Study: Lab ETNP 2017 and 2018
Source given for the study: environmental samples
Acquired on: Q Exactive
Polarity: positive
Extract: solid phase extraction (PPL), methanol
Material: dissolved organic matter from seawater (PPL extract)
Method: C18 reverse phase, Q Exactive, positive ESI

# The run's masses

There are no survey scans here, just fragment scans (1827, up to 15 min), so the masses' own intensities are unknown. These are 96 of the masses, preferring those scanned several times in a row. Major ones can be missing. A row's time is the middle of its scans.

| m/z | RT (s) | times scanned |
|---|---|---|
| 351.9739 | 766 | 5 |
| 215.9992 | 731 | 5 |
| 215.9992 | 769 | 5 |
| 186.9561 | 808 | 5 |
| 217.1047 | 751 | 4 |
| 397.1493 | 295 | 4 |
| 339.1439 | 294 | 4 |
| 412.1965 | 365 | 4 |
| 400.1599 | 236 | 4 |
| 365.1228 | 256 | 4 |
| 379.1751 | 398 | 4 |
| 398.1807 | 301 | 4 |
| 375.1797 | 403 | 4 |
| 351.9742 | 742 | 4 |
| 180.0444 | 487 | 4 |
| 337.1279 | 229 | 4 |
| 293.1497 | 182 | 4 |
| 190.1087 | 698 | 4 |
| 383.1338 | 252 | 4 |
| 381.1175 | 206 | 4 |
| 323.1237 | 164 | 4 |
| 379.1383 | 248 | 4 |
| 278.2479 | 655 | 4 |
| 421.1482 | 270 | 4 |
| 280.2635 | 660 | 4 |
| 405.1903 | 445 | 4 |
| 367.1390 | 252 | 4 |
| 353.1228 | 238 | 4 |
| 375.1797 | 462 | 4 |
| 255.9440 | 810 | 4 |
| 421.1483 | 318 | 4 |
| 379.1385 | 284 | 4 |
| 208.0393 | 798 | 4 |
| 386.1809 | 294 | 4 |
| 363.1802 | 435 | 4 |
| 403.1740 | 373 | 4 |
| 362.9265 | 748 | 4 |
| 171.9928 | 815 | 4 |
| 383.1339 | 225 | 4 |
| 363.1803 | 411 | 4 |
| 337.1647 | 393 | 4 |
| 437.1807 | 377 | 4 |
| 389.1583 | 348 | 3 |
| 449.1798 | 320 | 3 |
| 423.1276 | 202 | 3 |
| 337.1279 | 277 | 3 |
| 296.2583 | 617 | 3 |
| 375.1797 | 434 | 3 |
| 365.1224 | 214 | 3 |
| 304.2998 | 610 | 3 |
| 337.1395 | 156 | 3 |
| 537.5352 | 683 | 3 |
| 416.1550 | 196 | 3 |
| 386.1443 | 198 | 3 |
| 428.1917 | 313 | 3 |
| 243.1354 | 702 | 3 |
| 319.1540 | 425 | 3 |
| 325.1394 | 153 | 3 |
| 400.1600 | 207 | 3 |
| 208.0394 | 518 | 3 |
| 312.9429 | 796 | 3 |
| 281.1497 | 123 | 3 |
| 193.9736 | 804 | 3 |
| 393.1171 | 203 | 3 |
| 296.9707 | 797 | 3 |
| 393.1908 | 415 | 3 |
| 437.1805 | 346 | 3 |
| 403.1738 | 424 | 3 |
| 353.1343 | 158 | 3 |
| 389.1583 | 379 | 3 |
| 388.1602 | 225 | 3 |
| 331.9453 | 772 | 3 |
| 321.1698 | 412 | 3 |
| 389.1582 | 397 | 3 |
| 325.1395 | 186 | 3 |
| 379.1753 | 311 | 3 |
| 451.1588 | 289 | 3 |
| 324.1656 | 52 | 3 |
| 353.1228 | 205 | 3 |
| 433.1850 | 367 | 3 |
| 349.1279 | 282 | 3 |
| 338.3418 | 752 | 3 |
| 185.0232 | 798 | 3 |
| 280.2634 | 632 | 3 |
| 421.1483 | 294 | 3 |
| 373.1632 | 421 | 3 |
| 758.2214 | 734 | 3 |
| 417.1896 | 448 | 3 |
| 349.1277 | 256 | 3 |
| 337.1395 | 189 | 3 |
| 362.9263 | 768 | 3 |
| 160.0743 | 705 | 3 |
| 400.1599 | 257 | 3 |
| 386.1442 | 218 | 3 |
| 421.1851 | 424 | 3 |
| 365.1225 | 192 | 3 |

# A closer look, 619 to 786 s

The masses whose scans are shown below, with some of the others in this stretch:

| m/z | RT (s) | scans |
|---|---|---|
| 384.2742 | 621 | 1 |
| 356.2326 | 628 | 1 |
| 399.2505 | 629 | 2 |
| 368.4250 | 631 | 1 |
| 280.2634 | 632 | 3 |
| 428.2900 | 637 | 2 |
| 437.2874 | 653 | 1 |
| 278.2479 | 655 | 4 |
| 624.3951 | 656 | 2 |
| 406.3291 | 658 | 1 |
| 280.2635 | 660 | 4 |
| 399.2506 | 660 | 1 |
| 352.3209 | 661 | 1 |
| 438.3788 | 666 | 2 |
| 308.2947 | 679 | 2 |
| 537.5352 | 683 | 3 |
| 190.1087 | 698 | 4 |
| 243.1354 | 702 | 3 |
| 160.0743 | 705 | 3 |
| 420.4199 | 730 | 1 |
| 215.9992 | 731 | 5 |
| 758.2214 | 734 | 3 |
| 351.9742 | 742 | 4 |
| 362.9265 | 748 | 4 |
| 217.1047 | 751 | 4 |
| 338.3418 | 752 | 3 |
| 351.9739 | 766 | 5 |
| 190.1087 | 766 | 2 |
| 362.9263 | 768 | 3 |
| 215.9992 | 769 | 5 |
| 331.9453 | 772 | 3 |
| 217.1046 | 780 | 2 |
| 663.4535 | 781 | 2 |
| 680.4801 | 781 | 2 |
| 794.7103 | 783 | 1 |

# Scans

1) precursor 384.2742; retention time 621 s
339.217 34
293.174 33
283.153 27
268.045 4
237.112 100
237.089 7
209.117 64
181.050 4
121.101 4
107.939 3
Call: Neutral losses: C2H7N to 339.217. Ranked ion formulas (unconfirmed): C21H38NO5+ 0.55. If C21H38NO5+: fragment formulas: 339.217 C19H31O5+, 283.153 C15H23O5+, 209.117 C12H17O3+, 181.050 C9H9O4+. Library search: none.

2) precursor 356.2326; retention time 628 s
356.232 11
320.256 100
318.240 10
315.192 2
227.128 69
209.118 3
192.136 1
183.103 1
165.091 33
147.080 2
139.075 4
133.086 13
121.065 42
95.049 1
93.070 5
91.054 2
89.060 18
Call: Neutral losses: HCl to 320.256. Fragments with one fitting formula: 165.091 C10H13O2+, 133.086 C6H13O3+, 121.065 C8H9O+, 89.060 C4H9O2+. Often a marker: 89.060 (polyethylene glycol unit); isomers are possible. No formula scored well. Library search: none.

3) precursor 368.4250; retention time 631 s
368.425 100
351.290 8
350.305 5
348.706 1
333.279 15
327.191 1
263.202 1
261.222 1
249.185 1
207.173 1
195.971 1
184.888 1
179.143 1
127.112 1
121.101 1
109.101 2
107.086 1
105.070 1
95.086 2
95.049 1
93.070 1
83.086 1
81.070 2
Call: Ion formula probably C25H54N+. This scan alone may not settle the call.

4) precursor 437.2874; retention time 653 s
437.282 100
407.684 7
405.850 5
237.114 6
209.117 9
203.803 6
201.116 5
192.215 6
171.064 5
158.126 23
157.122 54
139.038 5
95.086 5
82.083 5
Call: Fragments with one fitting formula: 157.122 C9H17O2+, 95.086 C7H11+. No formula scored well. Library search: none.

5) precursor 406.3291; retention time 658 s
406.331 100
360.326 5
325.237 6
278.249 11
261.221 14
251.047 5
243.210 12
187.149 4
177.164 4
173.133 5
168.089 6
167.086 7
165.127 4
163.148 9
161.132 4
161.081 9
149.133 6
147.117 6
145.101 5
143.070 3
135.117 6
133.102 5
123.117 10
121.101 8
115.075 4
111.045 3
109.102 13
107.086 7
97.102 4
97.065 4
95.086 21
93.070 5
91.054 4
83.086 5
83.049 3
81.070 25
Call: Ion formula probably C23H45NNaO3+. Another ion of the same compound would help confirm this.
Peak assignments:
  81.070 = C6H9+
  83.049 = C5H7O+
  83.086 = C6H11+
  91.054 = C7H7+
  93.070 = C7H9+
  95.086 = C7H11+
  97.065 = C6H9O+
  97.102 = C7H13+
  107.086 = C8H11+
  109.102 = C8H13+
  111.045 = C6H7O2+
  115.075 = C6H11O2+
  121.101 = C9H13+
  123.117 = C9H15+
  133.102 = C10H13+
  135.117 = C10H15+
  143.070 = C7H11O3+
  145.101 = C11H13+
  147.117 = C11H15+
  149.133 = C11H17+
  161.132 = C12H17+
  163.148 = C12H19+
  165.127 = C11H17O+
  173.133 = C13H17+
  177.164 = C13H21+
  187.149 = C14H19+
  278.249 = C18H32NO+
  406.331 = precursor

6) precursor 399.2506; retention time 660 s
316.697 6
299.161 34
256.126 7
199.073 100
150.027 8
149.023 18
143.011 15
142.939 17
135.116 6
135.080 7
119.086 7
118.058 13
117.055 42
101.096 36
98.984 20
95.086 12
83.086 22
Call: Likely Tri(butoxyethyl)phosphate, CCCCOCCOP(=O)(OCCOCCCC)OCCOCCCC or a close isomer (C18H39O7P, [M+H]+).
Peak assignments:
  83.086 = C6H11+
  95.086 = C7H11+
  98.984 = H4O4P+
  101.096 = C6H13O+
  117.055 = C5H9O3+
  119.086 = C9H11+
  135.080 = C9H11O+
  135.116 = C10H15+
  143.011 = C2H8O5P+
  199.073 = C6H16O5P+
  299.161 = C12H28O6P+
Chance of each structure for C18H39O7P [M+H]+:
  Tri(butoxyethyl)phosphate, CCCCOCCOP(=O)(OCCOCCCC)OCCOCCCC, p=12%
  something else, p=88%

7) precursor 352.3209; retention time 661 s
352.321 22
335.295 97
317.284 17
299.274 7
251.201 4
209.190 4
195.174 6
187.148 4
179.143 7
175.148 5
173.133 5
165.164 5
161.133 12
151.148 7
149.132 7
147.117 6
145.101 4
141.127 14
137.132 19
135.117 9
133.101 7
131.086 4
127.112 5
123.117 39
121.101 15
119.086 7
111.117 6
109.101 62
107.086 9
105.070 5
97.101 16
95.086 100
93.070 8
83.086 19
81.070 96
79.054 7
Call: A weak lead: FA 22:3, C22H38O2, [M+NH4]+.
Peak assignments:
  79.054 = C6H7+
  81.070 = C6H9+
  83.086 = C6H11+
  93.070 = C7H9+
  95.086 = C7H11+
  97.101 = C7H13+
  105.070 = C8H9+
  107.086 = C8H11+
  109.101 = C8H13+
  111.117 = C8H15+
  119.086 = C9H11+
  121.101 = C9H13+
  123.117 = C9H15+
  127.112 = C8H15O+
  133.101 = C10H13+
  135.117 = C10H15+
  137.132 = C10H17+
  141.127 = C9H17O+
  145.101 = C11H13+
  147.117 = C11H15+
  149.132 = C11H17+
  151.148 = C11H19+
  161.133 = C12H17+
  165.164 = C12H21+
  173.133 = C13H17+
  175.148 = C13H19+
  179.143 = C12H19O+
  187.148 = C14H19+
  195.174 = C13H23O+
  209.190 = C14H25O+
  251.201 = C16H27O2+
  299.274 = C22H35+ (loss of 2 H2O + NH3)
  317.284 = C22H37O+ (loss of H2O + NH3)
  335.295 = C22H39O2+ (loss of NH3)
  352.321 = precursor

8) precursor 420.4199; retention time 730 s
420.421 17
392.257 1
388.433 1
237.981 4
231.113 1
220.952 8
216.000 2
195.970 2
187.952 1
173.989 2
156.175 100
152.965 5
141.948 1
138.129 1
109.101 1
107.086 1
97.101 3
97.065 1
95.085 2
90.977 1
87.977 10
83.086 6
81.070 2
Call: Likely formula C28H53NO ([M+H]+, ion C28H54NO+).
Peak assignments:
  83.086 = C6H11+
  156.175 = C10H22N+
  420.421 = precursor

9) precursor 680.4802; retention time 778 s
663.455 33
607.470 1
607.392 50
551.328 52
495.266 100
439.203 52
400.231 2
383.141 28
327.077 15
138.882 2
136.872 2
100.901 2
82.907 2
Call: [M+NH4]+ of C42H63O4P, probably Tris(2,4-di-tert-butylphenyl)phosphate, CC(C)(C)c1ccc(OP(=O)(Oc2ccc(C(C)(C)C)cc2C(C)(C)C)Oc2ccc(C(C)(C)C)cc2C(C)(C)C)c(C(C)(C)C)c1.
Peak assignments:
  383.141 = C22H24O4P+
  439.203 = C26H32O4P+
  495.266 = C30H40O4P+
  551.328 = C34H48O4P+
  607.392 = C38H56O4P+ (loss of C4H11N)
  663.455 = C42H64O4P+ (loss of NH3)
Chance of each structure for C42H63O4P [M+NH4]+:
  Tris(2,4-di-tert-butylphenyl)phosphate, CC(C)(C)c1ccc(OP(=O)(Oc2ccc(C(C)(C)C)cc2C(C)(C)C)Oc2ccc(C(C)(C)C)cc2C(C)(C)C)c(C(C)(C)C)c1, p=84%
  something else, p=16%

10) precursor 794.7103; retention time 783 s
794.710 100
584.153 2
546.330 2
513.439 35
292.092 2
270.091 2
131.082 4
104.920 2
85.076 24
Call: Fragments with one fitting formula: 131.082 C5H11N2O2+, 85.076 C4H9N2+. No formula scored well. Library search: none.

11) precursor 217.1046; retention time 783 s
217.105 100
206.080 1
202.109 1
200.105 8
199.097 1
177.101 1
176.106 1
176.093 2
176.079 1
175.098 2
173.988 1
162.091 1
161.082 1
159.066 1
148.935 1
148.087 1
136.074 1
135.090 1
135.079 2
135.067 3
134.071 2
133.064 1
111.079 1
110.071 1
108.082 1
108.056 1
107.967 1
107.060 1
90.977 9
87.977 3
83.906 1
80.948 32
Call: Fragments with one fitting formula: 135.067 C6H7N4+, 134.071 C7H8N3+. No formula scored well. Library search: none.

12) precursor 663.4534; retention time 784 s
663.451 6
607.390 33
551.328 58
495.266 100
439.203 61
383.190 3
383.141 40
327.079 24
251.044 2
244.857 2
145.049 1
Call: Comes out with scan 9, and the two masses fit one molecule, C42H63O4P, as [M+NH4]+ there and [M+H]+ here. [M+H]+ of Tris(2,4-di-tert-butylphenyl)phosphate (C42H63O4P); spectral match. CC(C)(C)c1ccc(OP(=O)(Oc2ccc(C(C)(C)C)cc2C(C)(C)C)Oc2ccc(C(C)(C)C)cc2C(C)(C)C)c(C(C)(C)C)c1.
Peak assignments:
  383.141 = C22H24O4P+
  439.203 = C26H32O4P+
  495.266 = C30H40O4P+
  551.328 = C34H48O4P+
  607.390 = C38H56O4P+ (loss of C4H8)
  663.451 = precursor

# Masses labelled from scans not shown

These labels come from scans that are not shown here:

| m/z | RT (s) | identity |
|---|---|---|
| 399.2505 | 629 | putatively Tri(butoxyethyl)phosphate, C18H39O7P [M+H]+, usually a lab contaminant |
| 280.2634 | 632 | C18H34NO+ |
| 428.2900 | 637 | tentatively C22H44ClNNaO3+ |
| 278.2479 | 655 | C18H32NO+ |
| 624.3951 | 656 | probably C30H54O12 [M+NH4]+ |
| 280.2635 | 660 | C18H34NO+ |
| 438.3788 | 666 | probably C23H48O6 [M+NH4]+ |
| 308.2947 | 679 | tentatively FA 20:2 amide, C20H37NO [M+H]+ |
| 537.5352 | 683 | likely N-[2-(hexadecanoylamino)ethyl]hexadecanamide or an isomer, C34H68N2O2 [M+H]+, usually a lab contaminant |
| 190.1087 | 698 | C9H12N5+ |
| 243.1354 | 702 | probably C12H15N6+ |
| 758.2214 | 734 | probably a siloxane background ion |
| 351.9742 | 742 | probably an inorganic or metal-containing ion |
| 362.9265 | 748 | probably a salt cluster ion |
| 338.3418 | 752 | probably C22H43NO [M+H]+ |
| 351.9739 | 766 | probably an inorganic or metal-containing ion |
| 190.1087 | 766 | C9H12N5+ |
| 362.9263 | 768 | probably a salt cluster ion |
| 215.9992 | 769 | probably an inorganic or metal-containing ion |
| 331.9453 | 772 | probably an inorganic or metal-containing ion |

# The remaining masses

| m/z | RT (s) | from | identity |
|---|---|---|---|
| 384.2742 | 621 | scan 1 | unknown |
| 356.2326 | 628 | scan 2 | unknown |
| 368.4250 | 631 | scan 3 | tentatively C25H54N+ |
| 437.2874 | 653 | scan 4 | unknown |
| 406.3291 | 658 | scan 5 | tentatively C23H45NNaO3+ |
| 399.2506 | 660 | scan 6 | likely Tri(butoxyethyl)phosphate or an isomer, C18H39O7P [M+H]+, usually a lab contaminant |
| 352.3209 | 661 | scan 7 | tentatively FA 22:3, C22H38O2 [M+NH4]+ |
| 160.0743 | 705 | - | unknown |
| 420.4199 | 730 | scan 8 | probably C28H53NO [M+H]+ |
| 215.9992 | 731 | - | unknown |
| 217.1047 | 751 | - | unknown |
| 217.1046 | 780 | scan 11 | unknown |
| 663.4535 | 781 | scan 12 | putatively Tris(2,4-di-tert-butylphenyl)phosphate, C42H63O4P [M+H]+, usually a lab contaminant |
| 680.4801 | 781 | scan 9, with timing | probably [M+NH4]+ of the molecule that gives 663.4535 (putatively Tris(2,4-di-tert-butylphenyl)phosphate), usually a lab contaminant |
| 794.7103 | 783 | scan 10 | unknown |

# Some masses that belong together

- At 781 s, 2 masses probably come from one molecule, putatively Tris(2,4-di-tert-butylphenyl)phosphate (C42H63O4P), usually a lab contaminant: 663.4535 [M+H]+ and 680.4801 [M+NH4]+.